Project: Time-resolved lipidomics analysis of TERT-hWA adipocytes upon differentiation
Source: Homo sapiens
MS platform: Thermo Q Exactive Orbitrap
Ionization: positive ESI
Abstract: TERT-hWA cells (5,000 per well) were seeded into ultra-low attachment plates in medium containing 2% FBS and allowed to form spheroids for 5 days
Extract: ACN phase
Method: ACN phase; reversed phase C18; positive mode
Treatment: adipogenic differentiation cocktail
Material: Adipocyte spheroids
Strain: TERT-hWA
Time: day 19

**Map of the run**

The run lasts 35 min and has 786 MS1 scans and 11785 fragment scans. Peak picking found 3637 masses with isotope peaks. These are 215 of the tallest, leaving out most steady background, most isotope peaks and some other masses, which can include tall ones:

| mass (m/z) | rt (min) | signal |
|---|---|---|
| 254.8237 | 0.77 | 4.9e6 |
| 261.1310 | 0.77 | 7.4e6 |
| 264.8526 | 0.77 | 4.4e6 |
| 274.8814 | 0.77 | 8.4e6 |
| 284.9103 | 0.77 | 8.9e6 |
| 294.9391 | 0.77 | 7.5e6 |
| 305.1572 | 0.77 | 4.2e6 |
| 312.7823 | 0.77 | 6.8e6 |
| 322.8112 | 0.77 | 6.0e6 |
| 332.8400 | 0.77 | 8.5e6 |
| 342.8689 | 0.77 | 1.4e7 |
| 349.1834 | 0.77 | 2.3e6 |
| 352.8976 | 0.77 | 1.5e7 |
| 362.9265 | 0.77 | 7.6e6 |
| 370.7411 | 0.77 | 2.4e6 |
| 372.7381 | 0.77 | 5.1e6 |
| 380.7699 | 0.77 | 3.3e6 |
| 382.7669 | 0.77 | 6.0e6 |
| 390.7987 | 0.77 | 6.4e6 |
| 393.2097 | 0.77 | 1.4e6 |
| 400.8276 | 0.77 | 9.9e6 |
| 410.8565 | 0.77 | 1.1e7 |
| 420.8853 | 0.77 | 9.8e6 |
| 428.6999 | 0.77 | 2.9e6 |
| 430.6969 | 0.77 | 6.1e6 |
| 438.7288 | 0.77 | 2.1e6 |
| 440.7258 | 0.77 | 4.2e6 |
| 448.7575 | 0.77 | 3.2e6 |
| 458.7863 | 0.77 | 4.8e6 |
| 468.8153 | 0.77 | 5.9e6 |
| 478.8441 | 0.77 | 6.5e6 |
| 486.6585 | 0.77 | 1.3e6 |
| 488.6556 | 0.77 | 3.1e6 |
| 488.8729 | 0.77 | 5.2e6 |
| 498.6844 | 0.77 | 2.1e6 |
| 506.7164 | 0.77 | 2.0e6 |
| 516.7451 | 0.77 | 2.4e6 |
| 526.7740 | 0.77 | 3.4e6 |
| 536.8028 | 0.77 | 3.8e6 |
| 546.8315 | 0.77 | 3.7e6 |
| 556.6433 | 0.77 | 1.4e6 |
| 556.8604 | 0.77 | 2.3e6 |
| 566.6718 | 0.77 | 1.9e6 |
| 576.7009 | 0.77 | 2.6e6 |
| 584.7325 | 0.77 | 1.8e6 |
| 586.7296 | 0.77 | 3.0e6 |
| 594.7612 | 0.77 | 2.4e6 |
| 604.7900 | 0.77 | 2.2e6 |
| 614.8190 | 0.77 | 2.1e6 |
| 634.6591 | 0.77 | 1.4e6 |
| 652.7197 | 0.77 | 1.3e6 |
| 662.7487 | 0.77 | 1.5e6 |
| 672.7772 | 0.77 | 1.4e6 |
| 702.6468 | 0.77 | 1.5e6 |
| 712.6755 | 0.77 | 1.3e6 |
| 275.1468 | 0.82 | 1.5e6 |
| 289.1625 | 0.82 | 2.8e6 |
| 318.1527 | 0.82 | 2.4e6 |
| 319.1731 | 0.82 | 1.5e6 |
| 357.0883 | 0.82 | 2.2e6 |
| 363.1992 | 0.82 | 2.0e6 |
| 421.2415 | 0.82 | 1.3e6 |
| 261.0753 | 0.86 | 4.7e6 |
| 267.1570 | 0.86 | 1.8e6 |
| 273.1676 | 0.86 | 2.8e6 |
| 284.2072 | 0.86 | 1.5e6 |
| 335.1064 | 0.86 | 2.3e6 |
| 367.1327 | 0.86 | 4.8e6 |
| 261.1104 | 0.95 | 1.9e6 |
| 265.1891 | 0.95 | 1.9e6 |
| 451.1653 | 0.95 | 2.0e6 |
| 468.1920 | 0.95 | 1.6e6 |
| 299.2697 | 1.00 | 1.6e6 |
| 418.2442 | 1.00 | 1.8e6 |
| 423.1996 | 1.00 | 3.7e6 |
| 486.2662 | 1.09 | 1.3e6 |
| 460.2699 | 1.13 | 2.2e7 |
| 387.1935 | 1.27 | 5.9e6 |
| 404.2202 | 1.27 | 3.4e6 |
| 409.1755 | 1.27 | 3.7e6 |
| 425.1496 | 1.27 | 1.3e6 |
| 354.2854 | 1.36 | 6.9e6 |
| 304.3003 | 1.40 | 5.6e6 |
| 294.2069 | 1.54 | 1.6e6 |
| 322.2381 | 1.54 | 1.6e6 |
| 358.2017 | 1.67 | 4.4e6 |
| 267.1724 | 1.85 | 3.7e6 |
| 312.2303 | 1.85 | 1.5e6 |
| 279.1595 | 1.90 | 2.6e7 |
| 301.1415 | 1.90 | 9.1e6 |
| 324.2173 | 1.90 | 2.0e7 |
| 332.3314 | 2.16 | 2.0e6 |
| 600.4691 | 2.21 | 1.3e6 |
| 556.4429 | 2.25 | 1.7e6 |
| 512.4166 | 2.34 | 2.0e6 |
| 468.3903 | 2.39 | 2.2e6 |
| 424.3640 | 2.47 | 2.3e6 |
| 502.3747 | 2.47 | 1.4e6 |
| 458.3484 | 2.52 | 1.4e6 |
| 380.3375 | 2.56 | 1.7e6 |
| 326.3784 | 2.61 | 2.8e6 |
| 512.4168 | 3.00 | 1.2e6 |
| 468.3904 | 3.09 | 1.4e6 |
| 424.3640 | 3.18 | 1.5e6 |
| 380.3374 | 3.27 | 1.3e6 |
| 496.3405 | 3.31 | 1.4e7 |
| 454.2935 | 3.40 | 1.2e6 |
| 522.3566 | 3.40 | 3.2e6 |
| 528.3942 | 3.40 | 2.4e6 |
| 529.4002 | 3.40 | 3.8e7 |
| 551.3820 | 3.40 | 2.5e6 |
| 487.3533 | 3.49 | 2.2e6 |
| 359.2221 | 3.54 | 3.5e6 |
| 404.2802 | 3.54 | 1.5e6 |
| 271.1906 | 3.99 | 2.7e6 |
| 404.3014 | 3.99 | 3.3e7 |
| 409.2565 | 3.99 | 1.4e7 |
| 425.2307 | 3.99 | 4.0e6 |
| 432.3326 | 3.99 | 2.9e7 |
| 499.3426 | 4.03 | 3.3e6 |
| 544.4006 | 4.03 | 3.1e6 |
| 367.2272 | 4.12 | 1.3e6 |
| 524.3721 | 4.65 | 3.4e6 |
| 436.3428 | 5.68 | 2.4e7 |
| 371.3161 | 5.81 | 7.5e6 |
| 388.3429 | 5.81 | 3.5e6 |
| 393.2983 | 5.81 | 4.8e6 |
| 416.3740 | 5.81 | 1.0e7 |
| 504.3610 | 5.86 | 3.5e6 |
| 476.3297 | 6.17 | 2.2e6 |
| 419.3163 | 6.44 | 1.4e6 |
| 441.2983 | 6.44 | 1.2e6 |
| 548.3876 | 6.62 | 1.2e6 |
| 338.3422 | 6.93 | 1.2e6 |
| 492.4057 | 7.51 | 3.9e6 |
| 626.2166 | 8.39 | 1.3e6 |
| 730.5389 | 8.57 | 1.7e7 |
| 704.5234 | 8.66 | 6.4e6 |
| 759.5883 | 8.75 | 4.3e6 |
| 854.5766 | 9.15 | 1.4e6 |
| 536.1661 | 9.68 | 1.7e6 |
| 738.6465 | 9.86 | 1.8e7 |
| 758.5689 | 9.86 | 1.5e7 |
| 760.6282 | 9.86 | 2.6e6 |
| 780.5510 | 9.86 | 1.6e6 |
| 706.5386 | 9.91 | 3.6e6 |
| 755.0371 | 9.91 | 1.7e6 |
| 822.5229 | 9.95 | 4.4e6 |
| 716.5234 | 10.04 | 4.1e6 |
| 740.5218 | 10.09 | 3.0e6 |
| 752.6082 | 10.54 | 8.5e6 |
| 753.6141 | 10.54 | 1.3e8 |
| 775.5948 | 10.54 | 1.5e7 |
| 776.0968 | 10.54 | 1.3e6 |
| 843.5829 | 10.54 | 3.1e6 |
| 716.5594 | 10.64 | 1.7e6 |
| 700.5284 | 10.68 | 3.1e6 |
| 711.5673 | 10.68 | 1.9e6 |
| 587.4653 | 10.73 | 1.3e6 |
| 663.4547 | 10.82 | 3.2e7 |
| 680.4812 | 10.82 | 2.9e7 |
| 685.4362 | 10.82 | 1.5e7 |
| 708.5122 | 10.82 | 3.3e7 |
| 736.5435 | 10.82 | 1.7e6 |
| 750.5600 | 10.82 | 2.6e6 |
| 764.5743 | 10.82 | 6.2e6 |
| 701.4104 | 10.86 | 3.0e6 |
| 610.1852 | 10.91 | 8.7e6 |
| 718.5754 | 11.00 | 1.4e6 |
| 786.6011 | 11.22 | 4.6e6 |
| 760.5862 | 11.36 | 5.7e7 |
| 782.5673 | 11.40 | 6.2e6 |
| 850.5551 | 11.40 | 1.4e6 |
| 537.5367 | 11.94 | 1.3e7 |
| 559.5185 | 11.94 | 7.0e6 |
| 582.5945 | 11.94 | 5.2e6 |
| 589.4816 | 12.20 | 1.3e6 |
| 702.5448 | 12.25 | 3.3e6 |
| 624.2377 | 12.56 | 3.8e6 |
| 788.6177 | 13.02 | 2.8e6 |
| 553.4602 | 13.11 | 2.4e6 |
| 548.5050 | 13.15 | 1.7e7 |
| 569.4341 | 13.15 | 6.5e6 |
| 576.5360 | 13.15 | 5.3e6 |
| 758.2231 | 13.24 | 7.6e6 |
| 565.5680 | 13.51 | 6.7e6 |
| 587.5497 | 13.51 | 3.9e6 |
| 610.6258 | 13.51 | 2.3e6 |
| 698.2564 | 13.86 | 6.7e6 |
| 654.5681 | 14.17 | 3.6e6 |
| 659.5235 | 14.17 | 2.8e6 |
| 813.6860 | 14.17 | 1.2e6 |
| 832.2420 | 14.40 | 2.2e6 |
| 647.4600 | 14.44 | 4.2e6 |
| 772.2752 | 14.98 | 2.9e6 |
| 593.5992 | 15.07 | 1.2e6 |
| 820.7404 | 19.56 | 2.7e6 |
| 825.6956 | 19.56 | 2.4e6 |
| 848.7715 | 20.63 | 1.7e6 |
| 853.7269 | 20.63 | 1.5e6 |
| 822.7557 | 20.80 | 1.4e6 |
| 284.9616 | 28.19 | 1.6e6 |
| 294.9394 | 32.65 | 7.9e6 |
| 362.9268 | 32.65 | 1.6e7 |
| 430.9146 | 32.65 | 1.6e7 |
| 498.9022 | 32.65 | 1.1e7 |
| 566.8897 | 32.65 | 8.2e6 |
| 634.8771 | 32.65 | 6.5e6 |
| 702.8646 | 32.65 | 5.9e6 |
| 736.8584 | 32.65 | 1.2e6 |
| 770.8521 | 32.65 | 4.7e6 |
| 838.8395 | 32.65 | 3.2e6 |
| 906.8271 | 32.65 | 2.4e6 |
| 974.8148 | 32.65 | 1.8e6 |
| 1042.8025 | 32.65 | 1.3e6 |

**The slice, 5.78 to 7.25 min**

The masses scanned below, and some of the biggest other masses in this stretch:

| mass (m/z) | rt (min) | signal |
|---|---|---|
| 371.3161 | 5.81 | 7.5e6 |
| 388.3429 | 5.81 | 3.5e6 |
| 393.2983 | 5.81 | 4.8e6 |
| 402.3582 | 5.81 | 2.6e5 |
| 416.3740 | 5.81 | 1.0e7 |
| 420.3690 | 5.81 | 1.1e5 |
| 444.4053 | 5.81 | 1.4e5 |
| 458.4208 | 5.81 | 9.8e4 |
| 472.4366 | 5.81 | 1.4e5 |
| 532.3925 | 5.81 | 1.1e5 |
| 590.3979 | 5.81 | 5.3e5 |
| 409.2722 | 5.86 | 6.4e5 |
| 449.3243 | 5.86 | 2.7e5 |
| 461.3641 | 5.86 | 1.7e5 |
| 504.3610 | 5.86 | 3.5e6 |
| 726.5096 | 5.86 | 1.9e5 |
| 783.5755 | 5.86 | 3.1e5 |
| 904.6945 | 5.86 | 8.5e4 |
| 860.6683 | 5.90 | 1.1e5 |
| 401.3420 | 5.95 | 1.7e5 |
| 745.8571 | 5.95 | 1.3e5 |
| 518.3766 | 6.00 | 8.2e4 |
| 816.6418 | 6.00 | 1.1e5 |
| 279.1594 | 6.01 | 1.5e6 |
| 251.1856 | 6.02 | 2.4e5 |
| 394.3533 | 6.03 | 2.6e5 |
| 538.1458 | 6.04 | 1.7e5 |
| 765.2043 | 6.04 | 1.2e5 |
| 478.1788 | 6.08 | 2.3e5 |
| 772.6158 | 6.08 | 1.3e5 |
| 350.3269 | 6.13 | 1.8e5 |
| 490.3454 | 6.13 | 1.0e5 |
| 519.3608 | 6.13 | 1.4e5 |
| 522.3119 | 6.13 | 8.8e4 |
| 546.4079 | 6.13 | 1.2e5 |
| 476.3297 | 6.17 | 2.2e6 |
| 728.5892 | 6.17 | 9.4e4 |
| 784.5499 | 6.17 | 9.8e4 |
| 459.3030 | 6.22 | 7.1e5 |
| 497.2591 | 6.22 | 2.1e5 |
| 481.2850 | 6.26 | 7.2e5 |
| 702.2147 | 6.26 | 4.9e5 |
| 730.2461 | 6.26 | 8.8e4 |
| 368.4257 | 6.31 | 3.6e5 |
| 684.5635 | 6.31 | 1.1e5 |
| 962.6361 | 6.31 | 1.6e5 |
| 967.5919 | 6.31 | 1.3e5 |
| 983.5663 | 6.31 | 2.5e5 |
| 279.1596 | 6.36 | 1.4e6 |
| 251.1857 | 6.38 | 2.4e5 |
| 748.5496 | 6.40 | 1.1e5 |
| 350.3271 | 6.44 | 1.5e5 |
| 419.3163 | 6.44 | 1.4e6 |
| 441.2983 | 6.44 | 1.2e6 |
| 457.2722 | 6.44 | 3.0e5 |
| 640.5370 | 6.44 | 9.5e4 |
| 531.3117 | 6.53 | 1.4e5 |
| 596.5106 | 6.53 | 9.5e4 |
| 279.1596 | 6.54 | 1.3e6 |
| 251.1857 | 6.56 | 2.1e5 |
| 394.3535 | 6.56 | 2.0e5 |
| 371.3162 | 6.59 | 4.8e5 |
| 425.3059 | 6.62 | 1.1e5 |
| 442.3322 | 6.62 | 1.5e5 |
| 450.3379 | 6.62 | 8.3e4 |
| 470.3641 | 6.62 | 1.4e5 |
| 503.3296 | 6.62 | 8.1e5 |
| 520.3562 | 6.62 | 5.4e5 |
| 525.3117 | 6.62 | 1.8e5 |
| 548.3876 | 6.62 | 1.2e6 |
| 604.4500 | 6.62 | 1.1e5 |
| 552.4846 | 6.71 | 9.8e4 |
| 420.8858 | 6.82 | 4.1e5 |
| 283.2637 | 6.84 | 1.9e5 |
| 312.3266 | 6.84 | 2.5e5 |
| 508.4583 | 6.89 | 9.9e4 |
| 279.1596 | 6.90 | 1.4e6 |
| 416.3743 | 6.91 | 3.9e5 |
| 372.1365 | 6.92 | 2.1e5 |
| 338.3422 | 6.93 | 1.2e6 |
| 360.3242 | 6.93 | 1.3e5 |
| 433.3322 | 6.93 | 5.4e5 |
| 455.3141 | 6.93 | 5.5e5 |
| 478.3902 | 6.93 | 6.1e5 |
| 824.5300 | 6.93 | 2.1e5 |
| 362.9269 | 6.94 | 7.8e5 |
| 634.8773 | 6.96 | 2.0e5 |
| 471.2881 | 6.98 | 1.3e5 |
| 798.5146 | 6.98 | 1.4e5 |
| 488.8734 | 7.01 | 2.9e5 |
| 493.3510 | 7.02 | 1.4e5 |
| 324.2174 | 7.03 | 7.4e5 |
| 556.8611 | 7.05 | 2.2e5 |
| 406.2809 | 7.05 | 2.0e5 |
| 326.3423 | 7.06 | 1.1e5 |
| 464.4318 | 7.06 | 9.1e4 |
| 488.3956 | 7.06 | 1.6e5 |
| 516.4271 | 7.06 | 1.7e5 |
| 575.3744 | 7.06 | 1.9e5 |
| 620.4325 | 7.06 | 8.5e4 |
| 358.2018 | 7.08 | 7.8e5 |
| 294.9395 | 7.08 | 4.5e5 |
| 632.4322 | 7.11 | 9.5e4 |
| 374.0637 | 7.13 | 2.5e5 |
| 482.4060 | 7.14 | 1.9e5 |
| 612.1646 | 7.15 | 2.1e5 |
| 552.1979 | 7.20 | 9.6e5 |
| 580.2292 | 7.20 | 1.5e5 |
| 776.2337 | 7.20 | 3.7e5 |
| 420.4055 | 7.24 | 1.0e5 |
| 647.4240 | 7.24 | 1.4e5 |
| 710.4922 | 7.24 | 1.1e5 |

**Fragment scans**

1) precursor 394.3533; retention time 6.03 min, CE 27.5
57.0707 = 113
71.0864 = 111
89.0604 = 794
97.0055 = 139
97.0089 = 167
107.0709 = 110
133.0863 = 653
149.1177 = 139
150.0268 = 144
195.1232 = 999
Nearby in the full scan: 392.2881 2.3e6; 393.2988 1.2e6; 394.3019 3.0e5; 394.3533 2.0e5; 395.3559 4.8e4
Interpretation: Ion C21H48NO5+, likely [M+NH4]+ of C21H44O5; structure open.
Fragment ions: 195.1232 C8H19O5+ (C13H29N lost) | 149.1177 C7H17O3+ | 107.0709 C4H11O3+ | 71.0864 C5H11+ | 57.0707 C4H9+
Chance of each structure for C21H44O5 [M+NH4]+: 2-[2-[2-(2-tridecoxyethoxy)ethoxy]ethoxy]ethanol, CCCCCCCCCCCCCOCCOCCOCCOCCO (13%) | 2-[2-[2-(2-tridecan-7-yloxyethoxy)ethoxy]ethoxy]ethanol, CCCCCCC(CCCCCC)OCCOCCOCCOCCO (6%) | CCCCCCCCCCCC(C)OCCOCCOCCOCCO (in silico) (4%) | none of these (77%)

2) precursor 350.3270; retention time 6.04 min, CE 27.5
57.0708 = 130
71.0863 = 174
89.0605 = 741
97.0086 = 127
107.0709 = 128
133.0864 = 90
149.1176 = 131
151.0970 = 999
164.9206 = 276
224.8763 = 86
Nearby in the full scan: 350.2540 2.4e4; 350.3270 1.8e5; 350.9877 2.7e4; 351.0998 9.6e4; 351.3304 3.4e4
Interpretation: Ion C19H44NO4+, likely [M+NH4]+ of C19H40O4; structure open. Likely class: Organooxygen compounds.
Fragment ions: 151.0970 C6H15O4+ (C13H29N lost) | 149.1176 C7H17O3+ | 107.0709 C4H11O3+ | 71.0863 C5H11+ | 57.0708 C4H9+
Chance of each structure for C19H40O4 [M+NH4]+: 2-[2-(2-tridecoxyethoxy)ethoxy]ethanol, CCCCCCCCCCCCCOCCOCCOCCO (49%) | 2-[2-(2-tridecan-2-yloxyethoxy)ethoxy]ethanol, CCCCCCCCCCCC(C)OCCOCCOCCO (5%) | none of these (46%)

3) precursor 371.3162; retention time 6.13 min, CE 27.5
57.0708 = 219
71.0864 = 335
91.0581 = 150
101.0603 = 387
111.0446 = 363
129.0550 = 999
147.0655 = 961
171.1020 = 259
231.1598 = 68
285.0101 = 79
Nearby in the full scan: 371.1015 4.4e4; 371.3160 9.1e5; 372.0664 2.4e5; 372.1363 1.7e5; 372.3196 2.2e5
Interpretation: Tentative: Di(2-ethylhexyl) adipate (C22H42O4, [M+H]+), CCCCC(CC)COC(=O)CCCCC(=O)OCC(CC)CCCC, or a close isomer.
Fragment ions: 147.0655 C6H11O4+ | 129.0550 C6H9O3+ | 111.0446 C6H7O2+ | 101.0603 C5H9O2+ | 71.0864 C5H11+ | 57.0708 C4H9+

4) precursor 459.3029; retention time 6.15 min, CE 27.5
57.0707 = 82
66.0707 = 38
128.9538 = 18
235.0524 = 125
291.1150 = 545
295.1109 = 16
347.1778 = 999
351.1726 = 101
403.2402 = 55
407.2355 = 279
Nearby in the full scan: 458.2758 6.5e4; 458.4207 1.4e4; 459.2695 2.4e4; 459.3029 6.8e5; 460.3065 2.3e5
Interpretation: [M+H]+ of C28H43O3P; best candidate, uncertain: bis(2,4-ditert-butylphenyl) hydrogen phosphite, CC(C)(C)c1ccc(OP(O)Oc2ccc(C(C)(C)C)cc2C(C)(C)C)c(C(C)(C)C)c1.
Fragment ions: 403.2402 C24H36O3P+ (C4H8 lost) | 347.1778 C20H28O3P+ (C8H16 lost) | 291.1150 C16H20O3P+ (C12H24 lost) | 235.0524 C12H12O3P+ | 57.0707 C4H9+
Chance of each structure for C28H43O3P [M+H]+: bis(2,4-ditert-butylphenyl) hydrogen phosphite, CC(C)(C)c1ccc(OP(O)Oc2ccc(C(C)(C)C)cc2C(C)(C)C)c(C(C)(C)C)c1 (60%) | none of these (40%)

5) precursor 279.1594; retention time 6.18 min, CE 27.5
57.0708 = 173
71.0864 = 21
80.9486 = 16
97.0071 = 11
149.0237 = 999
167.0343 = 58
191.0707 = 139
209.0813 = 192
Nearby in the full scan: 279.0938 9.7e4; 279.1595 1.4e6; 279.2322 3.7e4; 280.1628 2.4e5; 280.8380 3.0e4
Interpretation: Ion C16H23O4+, likely [M+H]+ of C16H22O4; structure open. Likely class: Benzene and substituted derivatives.
Fragment ions: 209.0813 C11H13O4+ (C5H10 lost) | 191.0707 C11H11O3+ (C5H12O lost) | 167.0343 C8H7O4+ (C8H16 lost) | 149.0237 C8H5O3+ (C8H18O lost) | 57.0708 C4H9+
Chance of each structure for C16H22O4 [M+H]+: 2-O-pentan-2-yl 1-O-propyl benzene-1,2-dicarboxylate, CCCOC(=O)c1ccccc1C(=O)OC(C)CCC (6%) | Dibutyl phthalate, CCCCOC(=O)c1ccccc1C(=O)OCCCC (4%) | Diisobutyl phthalate, CC(C)COC(=O)c1ccccc1C(=O)OCC(C)C (3%) | none of these (87%)

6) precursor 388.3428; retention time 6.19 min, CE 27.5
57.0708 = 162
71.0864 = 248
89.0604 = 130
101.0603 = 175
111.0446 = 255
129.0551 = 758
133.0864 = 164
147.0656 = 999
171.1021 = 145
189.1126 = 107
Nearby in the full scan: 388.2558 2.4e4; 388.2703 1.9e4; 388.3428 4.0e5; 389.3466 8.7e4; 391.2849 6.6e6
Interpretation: Appears at about the same time as scan 3, and the two masses fit one molecule, C22H42O4, as [M+H]+ there and [M+NH4]+ here. Di(2-ethylhexyl) adipate, CCCCC(CC)COC(=O)CCCCC(=O)OCC(CC)CCCC; C22H42O4, [M+NH4]+. No standard was run.
Fragment ions: 189.1126 C9H17O4+ (C13H29N lost) | 171.1021 C9H15O3+ | 147.0656 C6H11O4+ | 129.0551 C6H9O3+ | 111.0446 C6H7O2+ | 101.0603 C5H9O2+ | 71.0864 C5H11+ | 57.0708 C4H9+
Chance of each structure for C22H42O4 [M+NH4]+: Di(2-ethylhexyl) adipate, CCCCC(CC)COC(=O)CCCCC(=O)OCC(CC)CCCC (91%) | none of these (9%)

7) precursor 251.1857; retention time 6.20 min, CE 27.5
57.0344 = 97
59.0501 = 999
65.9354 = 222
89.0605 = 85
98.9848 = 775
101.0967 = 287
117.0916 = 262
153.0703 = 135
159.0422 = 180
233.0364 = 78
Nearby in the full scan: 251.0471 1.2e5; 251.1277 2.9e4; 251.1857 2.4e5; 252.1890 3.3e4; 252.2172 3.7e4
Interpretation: Ion C12H27O5+, likely [M+H]+ of C12H26O5; structure open.
Fragment ions: 117.0916 C6H13O2+ (C6H14O3 lost) | 101.0967 C6H13O+ (C6H14O4 lost) | 89.0605 C4H9O2+ (C8H18O3 lost) | 59.0501 C3H7O+ (C9H20O4 lost) | 57.0344 C3H5O+
Chance of each structure for C12H26O5 [M+H]+: Tetrapropylene glycol, CC(O)COC(C)COC(C)COC(C)CO (31%) | 1-[2-[2-(2-hydroxypropoxy)propoxy]propoxy]propan-2-ol, CC(O)COCC(C)OCC(C)OCC(C)O (6%) | 3-[3-[3-(3-hydroxypropoxy)propoxy]propoxy]propan-1-ol, OCCCOCCCOCCCOCCCO (5%) | CC(O)COC(C)COCC(C)OCC(C)O (3%) | none of these (55%)

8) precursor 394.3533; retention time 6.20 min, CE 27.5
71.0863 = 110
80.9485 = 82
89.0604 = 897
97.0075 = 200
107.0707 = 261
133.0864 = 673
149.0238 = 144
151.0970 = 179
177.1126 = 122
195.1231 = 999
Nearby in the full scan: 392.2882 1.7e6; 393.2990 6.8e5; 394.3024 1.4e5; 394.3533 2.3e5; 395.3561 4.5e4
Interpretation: Ion C21H48NO5+, likely [M+NH4]+ of C21H44O5; structure open.
Fragment ions: 195.1231 C8H19O5+ (C13H29N lost) | 151.0970 C6H15O4+ | 107.0707 C4H11O3+ | 71.0863 C5H11+
Chance of each structure for C21H44O5 [M+NH4]+: 2-[2-[2-(2-tridecoxyethoxy)ethoxy]ethoxy]ethanol, CCCCCCCCCCCCCOCCOCCOCCOCCO (13%) | 2-[2-[2-(2-tridecan-7-yloxyethoxy)ethoxy]ethoxy]ethanol, CCCCCCC(CCCCCC)OCCOCCOCCOCCO (6%) | CCCCCCCCCCCC(C)OCCOCCOCCOCCO (in silico) (4%) | none of these (77%)

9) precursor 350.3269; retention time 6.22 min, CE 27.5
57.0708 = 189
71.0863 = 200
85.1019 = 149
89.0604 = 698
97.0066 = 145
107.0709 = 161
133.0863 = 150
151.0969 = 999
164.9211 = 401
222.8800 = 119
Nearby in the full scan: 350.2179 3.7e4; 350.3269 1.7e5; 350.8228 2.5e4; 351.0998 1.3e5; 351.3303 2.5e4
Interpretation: Ion C19H44NO4+, likely [M+NH4]+ of C19H40O4; structure open.
Fragment ions: 151.0969 C6H15O4+ (C13H29N lost) | 107.0709 C4H11O3+ | 85.1019 C6H13+ | 71.0863 C5H11+ | 57.0708 C4H9+
Chance of each structure for C19H40O4 [M+NH4]+: 2-[2-(2-tridecoxyethoxy)ethoxy]ethanol, CCCCCCCCCCCCCOCCOCCOCCO (49%) | 2-[2-(2-tridecan-2-yloxyethoxy)ethoxy]ethanol, CCCCCCCCCCCC(C)OCCOCCOCCO (5%) | none of these (46%)

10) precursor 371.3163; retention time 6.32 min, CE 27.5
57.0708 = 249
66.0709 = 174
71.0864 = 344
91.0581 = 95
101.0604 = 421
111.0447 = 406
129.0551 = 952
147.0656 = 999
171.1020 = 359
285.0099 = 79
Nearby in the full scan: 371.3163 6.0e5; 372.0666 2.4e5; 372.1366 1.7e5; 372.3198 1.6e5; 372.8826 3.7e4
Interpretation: Appears at about the same time as scan 6, and the two masses fit one molecule, C22H42O4, as [M+NH4]+ there and [M+H]+ here. [M+H]+ of C22H42O4. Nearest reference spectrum Di(2-ethylhexyl) adipate, CCCCC(CC)COC(=O)CCCCC(=O)OCC(CC)CCCC; the fit is partial, so an isomer is as likely.
Fragment ions: 147.0656 C6H11O4+ | 129.0551 C6H9O3+ | 111.0447 C6H7O2+ | 101.0604 C5H9O2+ | 71.0864 C5H11+ | 57.0708 C4H9+

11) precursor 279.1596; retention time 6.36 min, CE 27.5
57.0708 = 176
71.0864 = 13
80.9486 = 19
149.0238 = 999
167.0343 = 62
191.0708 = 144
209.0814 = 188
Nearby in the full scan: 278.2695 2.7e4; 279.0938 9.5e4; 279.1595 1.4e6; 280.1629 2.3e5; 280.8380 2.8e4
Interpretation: Ion C16H23O4+, likely [M+H]+ of C16H22O4; structure open.
Fragment ions: 209.0814 C11H13O4+ (C5H10 lost) | 191.0708 C11H11O3+ (C5H12O lost) | 167.0343 C8H7O4+ (C8H16 lost) | 149.0238 C8H5O3+ (C8H18O lost) | 57.0708 C4H9+
Chance of each structure for C16H22O4 [M+H]+: 2-O-pentan-2-yl 1-O-propyl benzene-1,2-dicarboxylate, CCCOC(=O)c1ccccc1C(=O)OC(C)CCC (6%) | Dibutyl phthalate, CCCCOC(=O)c1ccccc1C(=O)OCCCC (4%) | Diisobutyl phthalate, CC(C)COC(=O)c1ccccc1C(=O)OCC(C)C (3%) | none of these (87%)

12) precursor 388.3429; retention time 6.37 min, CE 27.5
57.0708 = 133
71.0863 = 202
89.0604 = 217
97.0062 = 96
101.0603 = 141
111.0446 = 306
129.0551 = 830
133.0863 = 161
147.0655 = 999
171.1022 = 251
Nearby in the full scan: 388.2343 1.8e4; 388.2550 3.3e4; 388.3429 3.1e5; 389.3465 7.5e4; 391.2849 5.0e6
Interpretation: This mass peaks at the same time as that of scan 3, and the two masses fit one molecule, C22H42O4, as [M+H]+ there and [M+NH4]+ here. Di(2-ethylhexyl) adipate, CCCCC(CC)COC(=O)CCCCC(=O)OCC(CC)CCCC; C22H42O4, [M+NH4]+. No standard was run.
Fragment ions: 171.1022 C9H15O3+ | 147.0655 C6H11O4+ | 129.0551 C6H9O3+ | 111.0446 C6H7O2+ | 101.0603 C5H9O2+ | 71.0863 C5H11+ | 57.0708 C4H9+
Chance of each structure for C22H42O4 [M+NH4]+: Di(2-ethylhexyl) adipate, CCCCC(CC)COC(=O)CCCCC(=O)OCC(CC)CCCC (90%) | none of these (10%)

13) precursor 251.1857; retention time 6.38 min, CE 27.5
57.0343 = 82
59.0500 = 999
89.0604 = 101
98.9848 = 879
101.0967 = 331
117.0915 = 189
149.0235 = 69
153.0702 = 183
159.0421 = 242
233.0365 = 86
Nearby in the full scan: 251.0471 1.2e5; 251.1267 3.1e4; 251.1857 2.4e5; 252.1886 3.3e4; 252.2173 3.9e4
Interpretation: Ion C12H27O5+, likely [M+H]+ of C12H26O5; structure open.
Fragment ions: 117.0915 C6H13O2+ (C6H14O3 lost) | 101.0967 C6H13O+ (C6H14O4 lost) | 89.0604 C4H9O2+ (C8H18O3 lost) | 59.0500 C3H7O+ (C9H20O4 lost) | 57.0343 C3H5O+
Chance of each structure for C12H26O5 [M+H]+: Tetrapropylene glycol, CC(O)COC(C)COC(C)COC(C)CO (31%) | 1-[2-[2-(2-hydroxypropoxy)propoxy]propoxy]propan-2-ol, CC(O)COCC(C)OCC(C)OCC(C)O (6%) | 3-[3-[3-(3-hydroxypropoxy)propoxy]propoxy]propan-1-ol, OCCCOCCCOCCCOCCCO (5%) | CC(O)COC(C)COCC(C)OCC(C)O (3%) | none of these (55%)

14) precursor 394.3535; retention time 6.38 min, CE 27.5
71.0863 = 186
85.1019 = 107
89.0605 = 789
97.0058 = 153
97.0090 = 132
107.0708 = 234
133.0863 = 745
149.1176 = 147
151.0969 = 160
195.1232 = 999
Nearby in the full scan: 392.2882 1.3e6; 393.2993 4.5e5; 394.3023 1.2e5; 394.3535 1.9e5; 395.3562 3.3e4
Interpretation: Ion C21H48NO5+, likely [M+NH4]+ of C21H44O5; structure open.
Fragment ions: 195.1232 C8H19O5+ (C13H29N lost) | 151.0969 C6H15O4+ | 149.1176 C7H17O3+ | 107.0708 C4H11O3+ | 85.1019 C6H13+ | 71.0863 C5H11+
Chance of each structure for C21H44O5 [M+NH4]+: 2-[2-[2-(2-tridecoxyethoxy)ethoxy]ethoxy]ethanol, CCCCCCCCCCCCCOCCOCCOCCOCCO (13%) | 2-[2-[2-(2-tridecan-7-yloxyethoxy)ethoxy]ethoxy]ethanol, CCCCCCC(CCCCCC)OCCOCCOCCOCCO (6%) | CCCCCCCCCCCC(C)OCCOCCOCCOCCO (in silico) (4%) | none of these (77%)

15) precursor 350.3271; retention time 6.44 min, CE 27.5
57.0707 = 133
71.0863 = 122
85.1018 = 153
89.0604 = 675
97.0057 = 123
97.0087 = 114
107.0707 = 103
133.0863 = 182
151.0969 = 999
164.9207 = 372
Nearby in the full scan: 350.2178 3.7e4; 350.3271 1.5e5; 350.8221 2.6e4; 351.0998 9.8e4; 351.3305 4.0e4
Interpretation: Ion C19H44NO4+, likely [M+NH4]+ of C19H40O4; structure open.
Fragment ions: 151.0969 C6H15O4+ (C13H29N lost) | 107.0707 C4H11O3+ | 85.1018 C6H13+ | 71.0863 C5H11+ | 57.0707 C4H9+
Chance of each structure for C19H40O4 [M+NH4]+: 2-[2-(2-tridecoxyethoxy)ethoxy]ethanol, CCCCCCCCCCCCCOCCOCCOCCO (49%) | 2-[2-(2-tridecan-2-yloxyethoxy)ethoxy]ethanol, CCCCCCCCCCCC(C)OCCOCCOCCO (5%) | none of these (46%)

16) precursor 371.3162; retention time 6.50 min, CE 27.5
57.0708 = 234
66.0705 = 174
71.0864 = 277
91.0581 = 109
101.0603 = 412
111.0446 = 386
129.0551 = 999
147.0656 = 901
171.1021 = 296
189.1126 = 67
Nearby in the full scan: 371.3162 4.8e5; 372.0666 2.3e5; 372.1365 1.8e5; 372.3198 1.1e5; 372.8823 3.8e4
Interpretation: Formula C22H42O4, ion [M+H]+. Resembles Di(2-ethylhexyl) adipate (C(CC)(CCCC)COC(=O)CCCCC(=O)OCC(CC)CCCC) but not peak for peak; possibly an isomer.
Fragment ions: 147.0656 C6H11O4+ | 129.0551 C6H9O3+ | 111.0446 C6H7O2+ | 101.0603 C5H9O2+ | 71.0864 C5H11+ | 57.0708 C4H9+

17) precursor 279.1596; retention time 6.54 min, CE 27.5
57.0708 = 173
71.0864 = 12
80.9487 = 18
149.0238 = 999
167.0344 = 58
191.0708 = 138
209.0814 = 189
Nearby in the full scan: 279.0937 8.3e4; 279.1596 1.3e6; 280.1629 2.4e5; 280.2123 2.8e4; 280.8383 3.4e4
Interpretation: Ion C16H23O4+, likely [M+H]+ of C16H22O4; structure open. Likely class: Benzene and substituted derivatives.
Fragment ions: 209.0814 C11H13O4+ (C5H10 lost) | 191.0708 C11H11O3+ (C5H12O lost) | 167.0344 C8H7O4+ (C8H16 lost) | 149.0238 C8H5O3+ (C8H18O lost) | 57.0708 C4H9+
Chance of each structure for C16H22O4 [M+H]+: 2-O-pentan-2-yl 1-O-propyl benzene-1,2-dicarboxylate, CCCOC(=O)c1ccccc1C(=O)OC(C)CCC (6%) | Dibutyl phthalate, CCCCOC(=O)c1ccccc1C(=O)OCCCC (4%) | Diisobutyl phthalate, CC(C)COC(=O)c1ccccc1C(=O)OCC(C)C (3%) | none of these (87%)

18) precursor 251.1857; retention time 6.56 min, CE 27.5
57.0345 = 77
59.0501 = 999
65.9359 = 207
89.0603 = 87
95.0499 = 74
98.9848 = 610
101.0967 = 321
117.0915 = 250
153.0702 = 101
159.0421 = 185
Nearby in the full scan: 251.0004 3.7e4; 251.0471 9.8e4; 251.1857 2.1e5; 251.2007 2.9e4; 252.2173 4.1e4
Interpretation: Ion C12H27O5+, likely [M+H]+ of C12H26O5; structure open.
Fragment ions: 117.0915 C6H13O2+ (C6H14O3 lost) | 101.0967 C6H13O+ (C6H14O4 lost) | 95.0499 C6H7O+ | 89.0603 C4H9O2+ (C8H18O3 lost) | 59.0501 C3H7O+ (C9H20O4 lost) | 57.0345 C3H5O+
Chance of each structure for C12H26O5 [M+H]+: Tetrapropylene glycol, CC(O)COC(C)COC(C)COC(C)CO (31%) | 1-[2-[2-(2-hydroxypropoxy)propoxy]propoxy]propan-2-ol, CC(O)COCC(C)OCC(C)OCC(C)O (6%) | 3-[3-[3-(3-hydroxypropoxy)propoxy]propoxy]propan-1-ol, OCCCOCCCOCCCOCCCO (5%) | CC(O)COC(C)COCC(C)OCC(C)O (3%) | none of these (55%)

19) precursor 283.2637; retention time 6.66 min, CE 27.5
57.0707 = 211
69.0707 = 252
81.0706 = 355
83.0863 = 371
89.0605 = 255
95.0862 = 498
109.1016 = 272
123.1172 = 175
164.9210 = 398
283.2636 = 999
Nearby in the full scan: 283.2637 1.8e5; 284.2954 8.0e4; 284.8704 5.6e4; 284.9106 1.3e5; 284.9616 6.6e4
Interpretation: Ion C18H35O2+, likely [M+H]+ of C18H34O2; structure open.
Fragment ions: 283.2636 C18H35O2+ precursor | 123.1172 C9H15+ (C9H20O2 lost) | 109.1016 C8H13+ (C10H22O2 lost) | 95.0862 C7H11+ (C11H24O2 lost) | 83.0863 C6H11+ | 81.0706 C6H9+ | 69.0707 C5H9+ | 57.0707 C4H9+

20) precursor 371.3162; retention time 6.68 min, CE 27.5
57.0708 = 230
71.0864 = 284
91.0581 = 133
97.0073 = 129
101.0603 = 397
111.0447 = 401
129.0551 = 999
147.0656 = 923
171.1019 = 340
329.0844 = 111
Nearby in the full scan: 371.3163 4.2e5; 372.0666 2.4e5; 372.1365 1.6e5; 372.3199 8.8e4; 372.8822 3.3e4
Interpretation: C22H42O4, [M+H]+: Di(2-ethylhexyl) adipate or an isomer (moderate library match). CCCCC(CC)COC(=O)CCCCC(=O)OCC(CC)CCCC.
Fragment ions: 147.0656 C6H11O4+ | 129.0551 C6H9O3+ | 111.0447 C6H7O2+ | 101.0603 C5H9O2+ | 71.0864 C5H11+ | 57.0708 C4H9+

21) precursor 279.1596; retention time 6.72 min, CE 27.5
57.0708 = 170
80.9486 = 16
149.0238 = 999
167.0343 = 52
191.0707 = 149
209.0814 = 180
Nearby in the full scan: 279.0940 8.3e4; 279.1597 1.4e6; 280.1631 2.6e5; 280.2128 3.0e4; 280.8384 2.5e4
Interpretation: Ion C16H23O4+, likely [M+H]+ of C16H22O4; structure open.
Fragment ions: 209.0814 C11H13O4+ (C5H10 lost) | 191.0707 C11H11O3+ (C5H12O lost) | 167.0343 C8H7O4+ (C8H16 lost) | 149.0238 C8H5O3+ (C8H18O lost) | 57.0708 C4H9+
Chance of each structure for C16H22O4 [M+H]+: 2-O-pentan-2-yl 1-O-propyl benzene-1,2-dicarboxylate, CCCOC(=O)c1ccccc1C(=O)OC(C)CCC (6%) | Dibutyl phthalate, CCCCOC(=O)c1ccccc1C(=O)OCCCC (4%) | Diisobutyl phthalate, CC(C)COC(=O)c1ccccc1C(=O)OCC(C)C (3%) | none of these (87%)

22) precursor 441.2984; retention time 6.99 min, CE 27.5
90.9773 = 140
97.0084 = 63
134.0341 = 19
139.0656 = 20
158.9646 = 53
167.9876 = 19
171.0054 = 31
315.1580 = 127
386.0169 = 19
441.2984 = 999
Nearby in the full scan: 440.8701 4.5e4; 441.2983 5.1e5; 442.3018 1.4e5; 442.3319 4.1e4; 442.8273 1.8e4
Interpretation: Ion formula C26H42NaO4+; adduct and structure open.

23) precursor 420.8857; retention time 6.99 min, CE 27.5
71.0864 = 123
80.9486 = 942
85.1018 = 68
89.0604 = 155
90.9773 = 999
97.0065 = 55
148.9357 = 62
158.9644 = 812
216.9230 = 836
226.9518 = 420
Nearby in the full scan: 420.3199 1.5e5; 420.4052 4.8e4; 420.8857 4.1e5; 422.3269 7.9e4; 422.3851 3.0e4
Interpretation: Reads as inorganic or metal-containing ion.

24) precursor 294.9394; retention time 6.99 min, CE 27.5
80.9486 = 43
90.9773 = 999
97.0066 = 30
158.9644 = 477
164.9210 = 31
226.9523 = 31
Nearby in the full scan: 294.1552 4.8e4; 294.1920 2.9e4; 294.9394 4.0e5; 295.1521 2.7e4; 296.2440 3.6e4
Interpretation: Reads as salt cluster ion.

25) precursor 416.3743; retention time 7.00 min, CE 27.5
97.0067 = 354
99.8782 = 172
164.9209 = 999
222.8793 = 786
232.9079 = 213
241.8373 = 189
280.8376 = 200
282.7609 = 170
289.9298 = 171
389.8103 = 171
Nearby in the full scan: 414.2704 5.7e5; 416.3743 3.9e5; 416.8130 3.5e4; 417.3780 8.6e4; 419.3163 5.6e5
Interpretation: Best ion formula, uncertain: C24H50NO4+. A better scan would help confirm this. Some main peaks are unassigned, so the spectrum may be mixed.

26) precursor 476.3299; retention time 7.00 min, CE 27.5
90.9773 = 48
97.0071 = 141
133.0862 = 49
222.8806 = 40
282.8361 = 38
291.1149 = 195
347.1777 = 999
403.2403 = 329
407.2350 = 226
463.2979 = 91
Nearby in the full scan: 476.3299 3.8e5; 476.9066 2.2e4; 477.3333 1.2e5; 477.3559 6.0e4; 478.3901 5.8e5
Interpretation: This mass peaks at the same time as that of scan 4, and the two masses fit one molecule, C28H43O3P, as [M+H]+ there and [M+NH4]+ here. So this ion is probably C28H47NO3P+.
Fragment ions: 403.2403 C24H36O3P+ (C4H11N lost) | 347.1777 C20H28O3P+ (C8H19N lost) | 291.1149 C16H20O3P+ (C12H27N lost)

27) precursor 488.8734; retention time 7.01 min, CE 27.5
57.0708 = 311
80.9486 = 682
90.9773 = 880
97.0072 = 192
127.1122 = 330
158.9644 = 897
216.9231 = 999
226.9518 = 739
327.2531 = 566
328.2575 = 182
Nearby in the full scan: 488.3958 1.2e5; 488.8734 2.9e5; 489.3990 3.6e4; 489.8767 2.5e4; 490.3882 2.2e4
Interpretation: Reads as inorganic or metal-containing ion.

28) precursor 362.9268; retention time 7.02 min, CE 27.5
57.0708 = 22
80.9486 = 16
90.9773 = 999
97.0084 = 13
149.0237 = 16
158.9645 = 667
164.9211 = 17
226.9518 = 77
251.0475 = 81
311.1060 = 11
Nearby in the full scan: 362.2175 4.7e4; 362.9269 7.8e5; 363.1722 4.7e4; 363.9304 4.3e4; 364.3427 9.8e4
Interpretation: Reads as salt cluster ion.

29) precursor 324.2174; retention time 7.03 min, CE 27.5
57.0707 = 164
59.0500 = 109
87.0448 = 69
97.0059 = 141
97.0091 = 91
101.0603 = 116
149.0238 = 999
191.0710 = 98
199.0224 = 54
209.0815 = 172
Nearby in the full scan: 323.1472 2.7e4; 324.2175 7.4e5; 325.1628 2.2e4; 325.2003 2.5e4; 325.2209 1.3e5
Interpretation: Ion C18H30NO4+, likely [M+NH4]+ of C18H26O4; structure open.
Fragment ions: 209.0815 C11H13O4+ (C7H17N lost) | 149.0238 C8H5O3+ | 101.0603 C5H9O2+ | 87.0448 C4H7O2+ | 59.0500 C3H7O+ | 57.0707 C4H9+
Chance of each structure for C18H26O4 [M+NH4]+: 2-O-heptyl 1-O-propyl benzene-1,2-dicarboxylate, CCCCCCCOC(=O)c1ccccc1C(=O)OCCC (16%) | CCCOC(=O)c1ccccc1C(=O)OC(C(C)C)C(C)C (6%) | 4-O-heptyl 1-O-propyl benzene-1,4-dicarboxylate, CCCCCCCOC(=O)c1ccc(C(=O)OCCC)cc1 (5%) | 3-O-heptyl 1-O-propyl benzene-1,3-dicarboxylate, CCCCCCCOC(=O)c1cccc(C(=O)OCCC)c1 (3%) | none of these (70%)

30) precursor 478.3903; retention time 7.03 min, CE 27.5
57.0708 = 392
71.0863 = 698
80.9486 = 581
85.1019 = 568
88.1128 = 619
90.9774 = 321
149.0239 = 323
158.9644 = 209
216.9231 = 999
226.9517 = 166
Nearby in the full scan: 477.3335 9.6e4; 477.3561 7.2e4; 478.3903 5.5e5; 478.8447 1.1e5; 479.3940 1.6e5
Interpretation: Best ion formula, uncertain: C29H52NO4+. A better scan would help confirm this. Some main peaks are unassigned, so the spectrum may be mixed.

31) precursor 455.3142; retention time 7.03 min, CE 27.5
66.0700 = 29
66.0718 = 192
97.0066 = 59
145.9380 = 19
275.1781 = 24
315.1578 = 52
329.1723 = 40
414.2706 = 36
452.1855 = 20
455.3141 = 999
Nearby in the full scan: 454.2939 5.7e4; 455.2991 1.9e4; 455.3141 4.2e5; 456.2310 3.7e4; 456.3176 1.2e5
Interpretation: Ion formula C27H44NaO4+; adduct and structure open. A better scan would help confirm this.

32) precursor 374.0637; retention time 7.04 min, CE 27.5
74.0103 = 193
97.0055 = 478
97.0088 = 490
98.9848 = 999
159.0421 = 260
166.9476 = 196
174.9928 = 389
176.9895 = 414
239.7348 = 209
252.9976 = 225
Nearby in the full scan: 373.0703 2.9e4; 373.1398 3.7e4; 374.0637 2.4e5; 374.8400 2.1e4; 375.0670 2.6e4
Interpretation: Reads as inorganic or metal-containing ion. A better scan would help confirm this.

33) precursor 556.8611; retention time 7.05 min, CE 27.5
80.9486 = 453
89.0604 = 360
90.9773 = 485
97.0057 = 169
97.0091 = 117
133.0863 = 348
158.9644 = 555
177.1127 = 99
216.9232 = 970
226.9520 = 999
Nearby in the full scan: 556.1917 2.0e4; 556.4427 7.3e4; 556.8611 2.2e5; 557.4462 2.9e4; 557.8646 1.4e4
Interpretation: Reads as inorganic or metal-containing ion.

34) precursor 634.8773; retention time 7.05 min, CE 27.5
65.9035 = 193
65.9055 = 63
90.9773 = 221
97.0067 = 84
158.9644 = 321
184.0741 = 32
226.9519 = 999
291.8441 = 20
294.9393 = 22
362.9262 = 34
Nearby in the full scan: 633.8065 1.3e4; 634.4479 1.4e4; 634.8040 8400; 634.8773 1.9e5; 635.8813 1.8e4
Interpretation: Reads as salt cluster ion.

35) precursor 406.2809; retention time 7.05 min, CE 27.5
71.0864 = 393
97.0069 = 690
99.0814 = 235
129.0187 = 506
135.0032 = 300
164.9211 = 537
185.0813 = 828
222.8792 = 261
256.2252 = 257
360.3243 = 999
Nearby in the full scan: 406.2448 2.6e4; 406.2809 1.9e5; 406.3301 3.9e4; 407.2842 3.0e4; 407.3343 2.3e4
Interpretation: Best ion formula, uncertain: C20H40NO7+. The call may need more than this one scan. Some main peaks are unassigned, so the spectrum may be mixed.

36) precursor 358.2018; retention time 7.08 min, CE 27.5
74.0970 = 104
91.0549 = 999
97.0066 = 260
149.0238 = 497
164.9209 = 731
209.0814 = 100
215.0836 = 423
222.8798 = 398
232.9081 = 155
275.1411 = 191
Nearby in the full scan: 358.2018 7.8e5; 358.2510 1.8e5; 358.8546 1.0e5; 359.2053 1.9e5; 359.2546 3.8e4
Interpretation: Best ion formula, uncertain: C21H28NO4+. The call may need more than this one scan.

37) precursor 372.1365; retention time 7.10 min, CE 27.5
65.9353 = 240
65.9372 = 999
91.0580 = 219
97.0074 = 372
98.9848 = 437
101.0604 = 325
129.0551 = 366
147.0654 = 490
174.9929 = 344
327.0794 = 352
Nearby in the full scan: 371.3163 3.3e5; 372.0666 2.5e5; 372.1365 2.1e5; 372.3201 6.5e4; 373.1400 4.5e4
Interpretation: Mass differences fit C2H7N to 327.0794. Low-mass fragments fit 147.0654 C6H11O4+, 129.0551 C6H9O3+, 101.0604 C5H9O2+. The spectrum may be mixed.

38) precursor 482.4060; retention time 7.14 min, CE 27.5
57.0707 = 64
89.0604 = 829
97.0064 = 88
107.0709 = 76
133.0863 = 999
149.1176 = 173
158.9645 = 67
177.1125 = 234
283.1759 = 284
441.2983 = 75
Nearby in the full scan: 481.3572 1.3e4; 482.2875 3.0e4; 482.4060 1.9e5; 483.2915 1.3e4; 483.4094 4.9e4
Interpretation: Ion C25H56NO7+, likely [M+NH4]+ of C25H52O7; structure open. Likely class: Organooxygen compounds.
Fragment ions: 283.1759 C12H27O7+ (C13H29N lost) | 149.1176 C7H17O3+ | 107.0709 C4H11O3+ | 57.0707 C4H9+
Chance of each structure for C25H52O7 [M+NH4]+: CCCCCCCCCCCCCOCCOCCOCCOCCOCCOCCO (27%) | CCCCCCCCCCCC(C)OCCOCCOCCOCCOCCOCCO (in silico) (8%) | none of these (65%)

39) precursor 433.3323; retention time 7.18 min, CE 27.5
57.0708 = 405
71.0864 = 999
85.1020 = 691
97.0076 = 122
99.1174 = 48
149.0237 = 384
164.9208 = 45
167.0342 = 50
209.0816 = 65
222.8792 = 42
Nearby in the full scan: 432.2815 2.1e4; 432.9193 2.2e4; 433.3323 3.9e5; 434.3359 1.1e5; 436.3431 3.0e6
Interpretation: Appears at about the same time as scan 31, and the two masses fit one molecule, C27H44O4, as [M+Na]+ there and [M+H]+ here. The ion is then C27H45O4+.
Fragment ions: 209.0816 C11H13O4+ | 167.0342 C8H7O4+ | 149.0237 C8H5O3+ | 99.1174 C7H15+ | 85.1020 C6H13+ | 71.0864 C5H11+ | 57.0708 C4H9+
Chance of each structure for C27H44O4 [M+H]+: CC(C)CCCCCCCOC(=O)c1ccccc1C(=O)OCCCCCCC(C)C (14%) | 2-O-decyl 1-O-nonyl benzene-1,2-dicarboxylate, CCCCCCCCCCOC(=O)c1ccccc1C(=O)OCCCCCCCCC (9%) | none of these (77%)

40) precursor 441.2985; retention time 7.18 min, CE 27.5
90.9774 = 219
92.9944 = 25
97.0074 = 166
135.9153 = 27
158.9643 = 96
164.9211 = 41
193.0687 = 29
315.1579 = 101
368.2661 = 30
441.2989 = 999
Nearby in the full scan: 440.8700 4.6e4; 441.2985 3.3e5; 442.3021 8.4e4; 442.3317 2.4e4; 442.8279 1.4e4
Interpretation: Ion formula C26H42NaO4+; adduct and structure open.

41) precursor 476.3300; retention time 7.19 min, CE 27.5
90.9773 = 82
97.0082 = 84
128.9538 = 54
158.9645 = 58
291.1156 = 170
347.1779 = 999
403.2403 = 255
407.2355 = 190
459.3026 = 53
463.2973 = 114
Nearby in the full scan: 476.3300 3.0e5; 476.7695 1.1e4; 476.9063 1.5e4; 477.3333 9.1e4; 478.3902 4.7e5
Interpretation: This mass peaks at the same time as that of scan 4, and the two masses fit one molecule, C28H43O3P, as [M+H]+ there and [M+NH4]+ here. [M+NH4]+ of C28H43O3P; best candidate, uncertain: bis(2,4-ditert-butylphenyl) hydrogen phosphite, CC(C)(C)c1ccc(OP(O)Oc2ccc(C(C)(C)C)cc2C(C)(C)C)c(C(C)(C)C)c1. Likely class: Benzene and substituted derivatives.
Fragment ions: 459.3026 C28H44O3P+ (NH3 lost) | 403.2403 C24H36O3P+ (C4H11N lost) | 347.1779 C20H28O3P+ (C8H19N lost) | 291.1156 C16H20O3P+ (C12H27N lost)
Chance of each structure for C28H43O3P [M+NH4]+: bis(2,4-ditert-butylphenyl) hydrogen phosphite, CC(C)(C)c1ccc(OP(O)Oc2ccc(C(C)(C)C)cc2C(C)(C)C)c(C(C)(C)C)c1 (55%) | none of these (45%)

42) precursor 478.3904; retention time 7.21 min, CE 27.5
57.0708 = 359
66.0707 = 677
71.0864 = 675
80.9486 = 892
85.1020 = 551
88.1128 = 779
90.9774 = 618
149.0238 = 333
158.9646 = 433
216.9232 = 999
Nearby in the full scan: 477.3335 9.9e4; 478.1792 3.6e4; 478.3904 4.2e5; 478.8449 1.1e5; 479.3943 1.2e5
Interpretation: Best ion formula, uncertain: C29H52NO4+. A better scan would help confirm this. Some main peaks are unassigned, so the spectrum may be mixed.

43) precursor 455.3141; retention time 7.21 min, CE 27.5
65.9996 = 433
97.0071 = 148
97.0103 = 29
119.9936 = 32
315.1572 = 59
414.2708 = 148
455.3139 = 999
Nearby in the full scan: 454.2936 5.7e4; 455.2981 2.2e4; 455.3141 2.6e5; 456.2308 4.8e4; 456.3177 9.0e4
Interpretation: Comes out with scan 39, and the two masses fit one molecule, C27H44O4, as [M+H]+ there and [M+Na]+ here. That would make the ion C27H44NaO4+.

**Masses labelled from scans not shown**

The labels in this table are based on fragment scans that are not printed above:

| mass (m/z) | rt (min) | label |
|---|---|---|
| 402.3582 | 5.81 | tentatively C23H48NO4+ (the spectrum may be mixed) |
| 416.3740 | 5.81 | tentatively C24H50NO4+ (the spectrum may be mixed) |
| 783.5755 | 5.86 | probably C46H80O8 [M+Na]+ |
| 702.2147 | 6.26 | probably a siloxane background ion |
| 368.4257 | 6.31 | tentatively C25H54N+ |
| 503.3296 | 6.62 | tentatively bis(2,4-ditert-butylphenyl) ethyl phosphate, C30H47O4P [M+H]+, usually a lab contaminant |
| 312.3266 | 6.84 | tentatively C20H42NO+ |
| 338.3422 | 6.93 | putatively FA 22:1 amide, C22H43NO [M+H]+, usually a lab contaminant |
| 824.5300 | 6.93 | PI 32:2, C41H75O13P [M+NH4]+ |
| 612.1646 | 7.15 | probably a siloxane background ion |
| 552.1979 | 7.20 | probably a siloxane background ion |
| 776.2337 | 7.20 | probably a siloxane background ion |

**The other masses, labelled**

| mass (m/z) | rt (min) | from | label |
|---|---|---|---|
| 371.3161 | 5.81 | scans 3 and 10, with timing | probably [M+H]+ of the molecule that gives 388.3429 (Di(2-ethylhexyl) adipate), usually a lab contaminant |
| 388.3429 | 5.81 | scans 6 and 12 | Di(2-ethylhexyl) adipate, C22H42O4 [M+NH4]+, usually a lab contaminant |
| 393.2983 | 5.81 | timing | probably [M+Na]+ of the molecule that gives 388.3429 (Di(2-ethylhexyl) adipate), usually a lab contaminant |
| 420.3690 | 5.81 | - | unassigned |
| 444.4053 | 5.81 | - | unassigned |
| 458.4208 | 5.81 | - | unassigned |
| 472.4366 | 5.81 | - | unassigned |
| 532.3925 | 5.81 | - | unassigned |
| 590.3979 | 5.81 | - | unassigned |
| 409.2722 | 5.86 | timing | probably [M+K]+ of the molecule that gives 388.3429 (Di(2-ethylhexyl) adipate), usually a lab contaminant |
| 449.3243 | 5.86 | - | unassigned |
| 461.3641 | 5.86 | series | probably an ethoxylated polymer, in a series 44.026 Da apart in neutral mass |
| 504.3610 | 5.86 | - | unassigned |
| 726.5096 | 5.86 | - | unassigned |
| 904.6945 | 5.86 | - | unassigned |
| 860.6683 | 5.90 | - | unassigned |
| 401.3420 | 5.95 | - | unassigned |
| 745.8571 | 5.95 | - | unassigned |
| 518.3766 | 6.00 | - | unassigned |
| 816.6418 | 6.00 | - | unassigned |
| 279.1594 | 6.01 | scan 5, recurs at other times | probably C16H22O4 [M+H]+ (perhaps background, or a peak's tail) |
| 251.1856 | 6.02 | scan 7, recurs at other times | probably C12H26O5 [M+H]+ (perhaps background, or a peak's tail) |
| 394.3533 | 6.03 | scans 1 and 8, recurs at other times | probably C21H44O5 [M+NH4]+ (perhaps background, or a peak's tail) |
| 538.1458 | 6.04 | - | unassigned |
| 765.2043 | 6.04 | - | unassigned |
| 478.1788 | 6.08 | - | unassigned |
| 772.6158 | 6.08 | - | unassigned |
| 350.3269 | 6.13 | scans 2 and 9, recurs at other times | probably C19H40O4 [M+NH4]+ (perhaps background, or a peak's tail) |
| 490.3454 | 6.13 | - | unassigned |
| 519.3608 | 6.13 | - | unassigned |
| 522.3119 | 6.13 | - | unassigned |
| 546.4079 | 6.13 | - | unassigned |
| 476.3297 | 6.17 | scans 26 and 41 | tentatively bis(2,4-ditert-butylphenyl) hydrogen phosphite, C28H43O3P [M+NH4]+, usually a lab contaminant |
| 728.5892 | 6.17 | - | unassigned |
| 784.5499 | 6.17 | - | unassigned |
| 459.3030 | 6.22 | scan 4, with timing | probably [M+H]+ of the molecule that gives 476.3297 (C28H43O3P), usually a lab contaminant |
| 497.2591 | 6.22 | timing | probably [M+K]+ of the molecule that gives 476.3297 (C28H43O3P), usually a lab contaminant |
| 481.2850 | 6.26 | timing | probably [M+Na]+ of the molecule that gives 476.3297 (C28H43O3P), usually a lab contaminant |
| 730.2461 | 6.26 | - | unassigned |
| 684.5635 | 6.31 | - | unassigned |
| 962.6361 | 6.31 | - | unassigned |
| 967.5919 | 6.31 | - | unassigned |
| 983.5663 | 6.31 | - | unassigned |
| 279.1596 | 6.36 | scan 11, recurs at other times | probably C16H22O4 [M+H]+ (perhaps background, or a peak's tail) |
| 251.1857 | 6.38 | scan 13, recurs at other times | probably C12H26O5 [M+H]+ (perhaps background, or a peak's tail) |
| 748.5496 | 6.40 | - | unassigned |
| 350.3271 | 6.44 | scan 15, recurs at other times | probably C19H40O4 [M+NH4]+ (perhaps background, or a peak's tail) |
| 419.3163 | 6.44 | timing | probably [M+H]+ of the molecule that gives 441.2983 (C26H42O4) |
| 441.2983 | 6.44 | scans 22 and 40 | probably C26H42NaO4+, which with 419.3163 and 457.2722 fits [M+Na]+ of C26H42O4 |
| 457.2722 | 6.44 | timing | probably [M+K]+ of the molecule that gives 441.2983 (C26H42O4) |
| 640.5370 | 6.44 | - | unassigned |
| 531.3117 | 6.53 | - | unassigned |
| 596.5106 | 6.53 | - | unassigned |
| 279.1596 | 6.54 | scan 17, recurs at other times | probably C16H22O4 [M+H]+ (perhaps background, or a peak's tail) |
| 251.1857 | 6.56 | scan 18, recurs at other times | probably C12H26O5 [M+H]+ (perhaps background, or a peak's tail) |
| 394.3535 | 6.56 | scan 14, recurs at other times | probably C21H44O5 [M+NH4]+ (perhaps background, or a peak's tail) |
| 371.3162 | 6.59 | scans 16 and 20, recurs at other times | tentatively Di(2-ethylhexyl) adipate or an isomer, C22H42O4 [M+H]+, usually a lab contaminant (perhaps background, or a peak's tail) |
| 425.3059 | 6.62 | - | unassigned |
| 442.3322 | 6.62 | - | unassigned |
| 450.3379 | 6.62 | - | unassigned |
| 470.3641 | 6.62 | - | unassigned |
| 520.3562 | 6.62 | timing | probably [M+NH4]+ of the molecule that gives 503.3296 (tentatively bis(2,4-ditert-butylphenyl) ethyl phosphate), usually a lab contaminant |
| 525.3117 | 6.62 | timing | probably [M+Na]+ of the molecule that gives 503.3296 (tentatively bis(2,4-ditert-butylphenyl) ethyl phosphate), usually a lab contaminant |
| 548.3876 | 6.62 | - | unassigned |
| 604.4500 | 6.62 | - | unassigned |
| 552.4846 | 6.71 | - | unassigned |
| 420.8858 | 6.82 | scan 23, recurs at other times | probably an inorganic or metal-containing ion (perhaps background, or a peak's tail) |
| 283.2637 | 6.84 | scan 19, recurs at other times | probably C18H34O2 [M+H]+ (perhaps background, or a peak's tail) |
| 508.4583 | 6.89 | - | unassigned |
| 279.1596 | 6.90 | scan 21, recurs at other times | probably C16H22O4 [M+H]+ (perhaps background, or a peak's tail) |
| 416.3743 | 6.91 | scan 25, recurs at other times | tentatively C24H50NO4+ (the spectrum may be mixed) (perhaps background, or a peak's tail) |
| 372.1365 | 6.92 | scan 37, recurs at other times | unassigned (perhaps background, or a peak's tail) |
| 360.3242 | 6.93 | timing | probably [M+Na]+ of the molecule that gives 338.3422 (putatively FA 22:1 amide), usually a lab contaminant |
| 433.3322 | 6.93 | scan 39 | probably C27H44O4 [M+H]+ |
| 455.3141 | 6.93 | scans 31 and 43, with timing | probably [M+Na]+ of the molecule that gives 433.3322 (C27H44O4) |
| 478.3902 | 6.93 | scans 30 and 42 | tentatively C29H52NO4+ (the spectrum may be mixed) |
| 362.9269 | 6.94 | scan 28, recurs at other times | probably a salt cluster ion (perhaps background, or a peak's tail) |
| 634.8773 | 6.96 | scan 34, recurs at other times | probably a salt cluster ion (perhaps background, or a peak's tail) |
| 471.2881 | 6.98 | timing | probably [M+K]+ of the molecule that gives 433.3322 (C27H44O4) |
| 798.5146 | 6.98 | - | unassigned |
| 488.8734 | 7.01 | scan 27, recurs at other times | probably an inorganic or metal-containing ion (perhaps background, or a peak's tail) |
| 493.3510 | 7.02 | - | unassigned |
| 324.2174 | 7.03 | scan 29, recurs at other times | probably C18H26O4 [M+NH4]+ (perhaps background, or a peak's tail) |
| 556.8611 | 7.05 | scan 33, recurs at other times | probably an inorganic or metal-containing ion (perhaps background, or a peak's tail) |
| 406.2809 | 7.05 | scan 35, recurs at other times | tentatively C20H40NO7+ (the spectrum may be mixed) (perhaps background, or a peak's tail) |
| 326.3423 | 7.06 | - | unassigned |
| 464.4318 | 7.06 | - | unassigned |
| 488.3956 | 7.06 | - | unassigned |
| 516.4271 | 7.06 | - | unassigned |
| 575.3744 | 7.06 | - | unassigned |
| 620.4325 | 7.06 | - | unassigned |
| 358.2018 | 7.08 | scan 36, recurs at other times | tentatively C21H28NO4+ (perhaps background, or a peak's tail) |
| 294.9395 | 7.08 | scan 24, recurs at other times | probably a salt cluster ion (perhaps background, or a peak's tail) |
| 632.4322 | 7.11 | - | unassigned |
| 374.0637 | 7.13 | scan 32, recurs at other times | probably an inorganic or metal-containing ion (perhaps background, or a peak's tail) |
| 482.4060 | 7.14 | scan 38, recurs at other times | probably C25H52O7 [M+NH4]+ (perhaps background, or a peak's tail) |
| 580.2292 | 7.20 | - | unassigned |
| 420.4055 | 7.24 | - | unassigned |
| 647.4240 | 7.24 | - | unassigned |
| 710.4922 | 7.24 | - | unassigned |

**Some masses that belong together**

- At 5.81 min, 4 masses probably come from one molecule, Di(2-ethylhexyl) adipate (C22H42O4), usually a lab contaminant: 388.3429 [M+NH4]+, 371.3161 [M+H]+, 393.2983 [M+Na]+ and 409.2722 [M+K]+.
- At 6.17 min, 4 masses probably come from one molecule, tentatively bis(2,4-ditert-butylphenyl) hydrogen phosphite (C28H43O3P), usually a lab contaminant: 476.3297 [M+NH4]+, 459.3030 [M+H]+, 481.2850 [M+Na]+ and 497.2591 [M+K]+.
- At 6.44 min, 3 masses probably come from one molecule, C26H42O4: 441.2983 [M+Na]+, 419.3163 [M+H]+ and 457.2722 [M+K]+.
- At 6.62 min, 3 masses probably come from one molecule, tentatively bis(2,4-ditert-butylphenyl) ethyl phosphate (C30H47O4P), usually a lab contaminant: 503.3296 [M+H]+, 525.3117 [M+Na]+ and 520.3562 [M+NH4]+.
- At 6.93 min, 2 masses probably come from one molecule, putatively FA 22:1 amide (C22H43NO), usually a lab contaminant: 338.3422 [M+H]+ and 360.3242 [M+Na]+.
- At 6.93 min, 3 masses probably come from one molecule, C27H44O4: 433.3322 [M+H]+, 455.3141 [M+Na]+ and 471.2881 [M+K]+.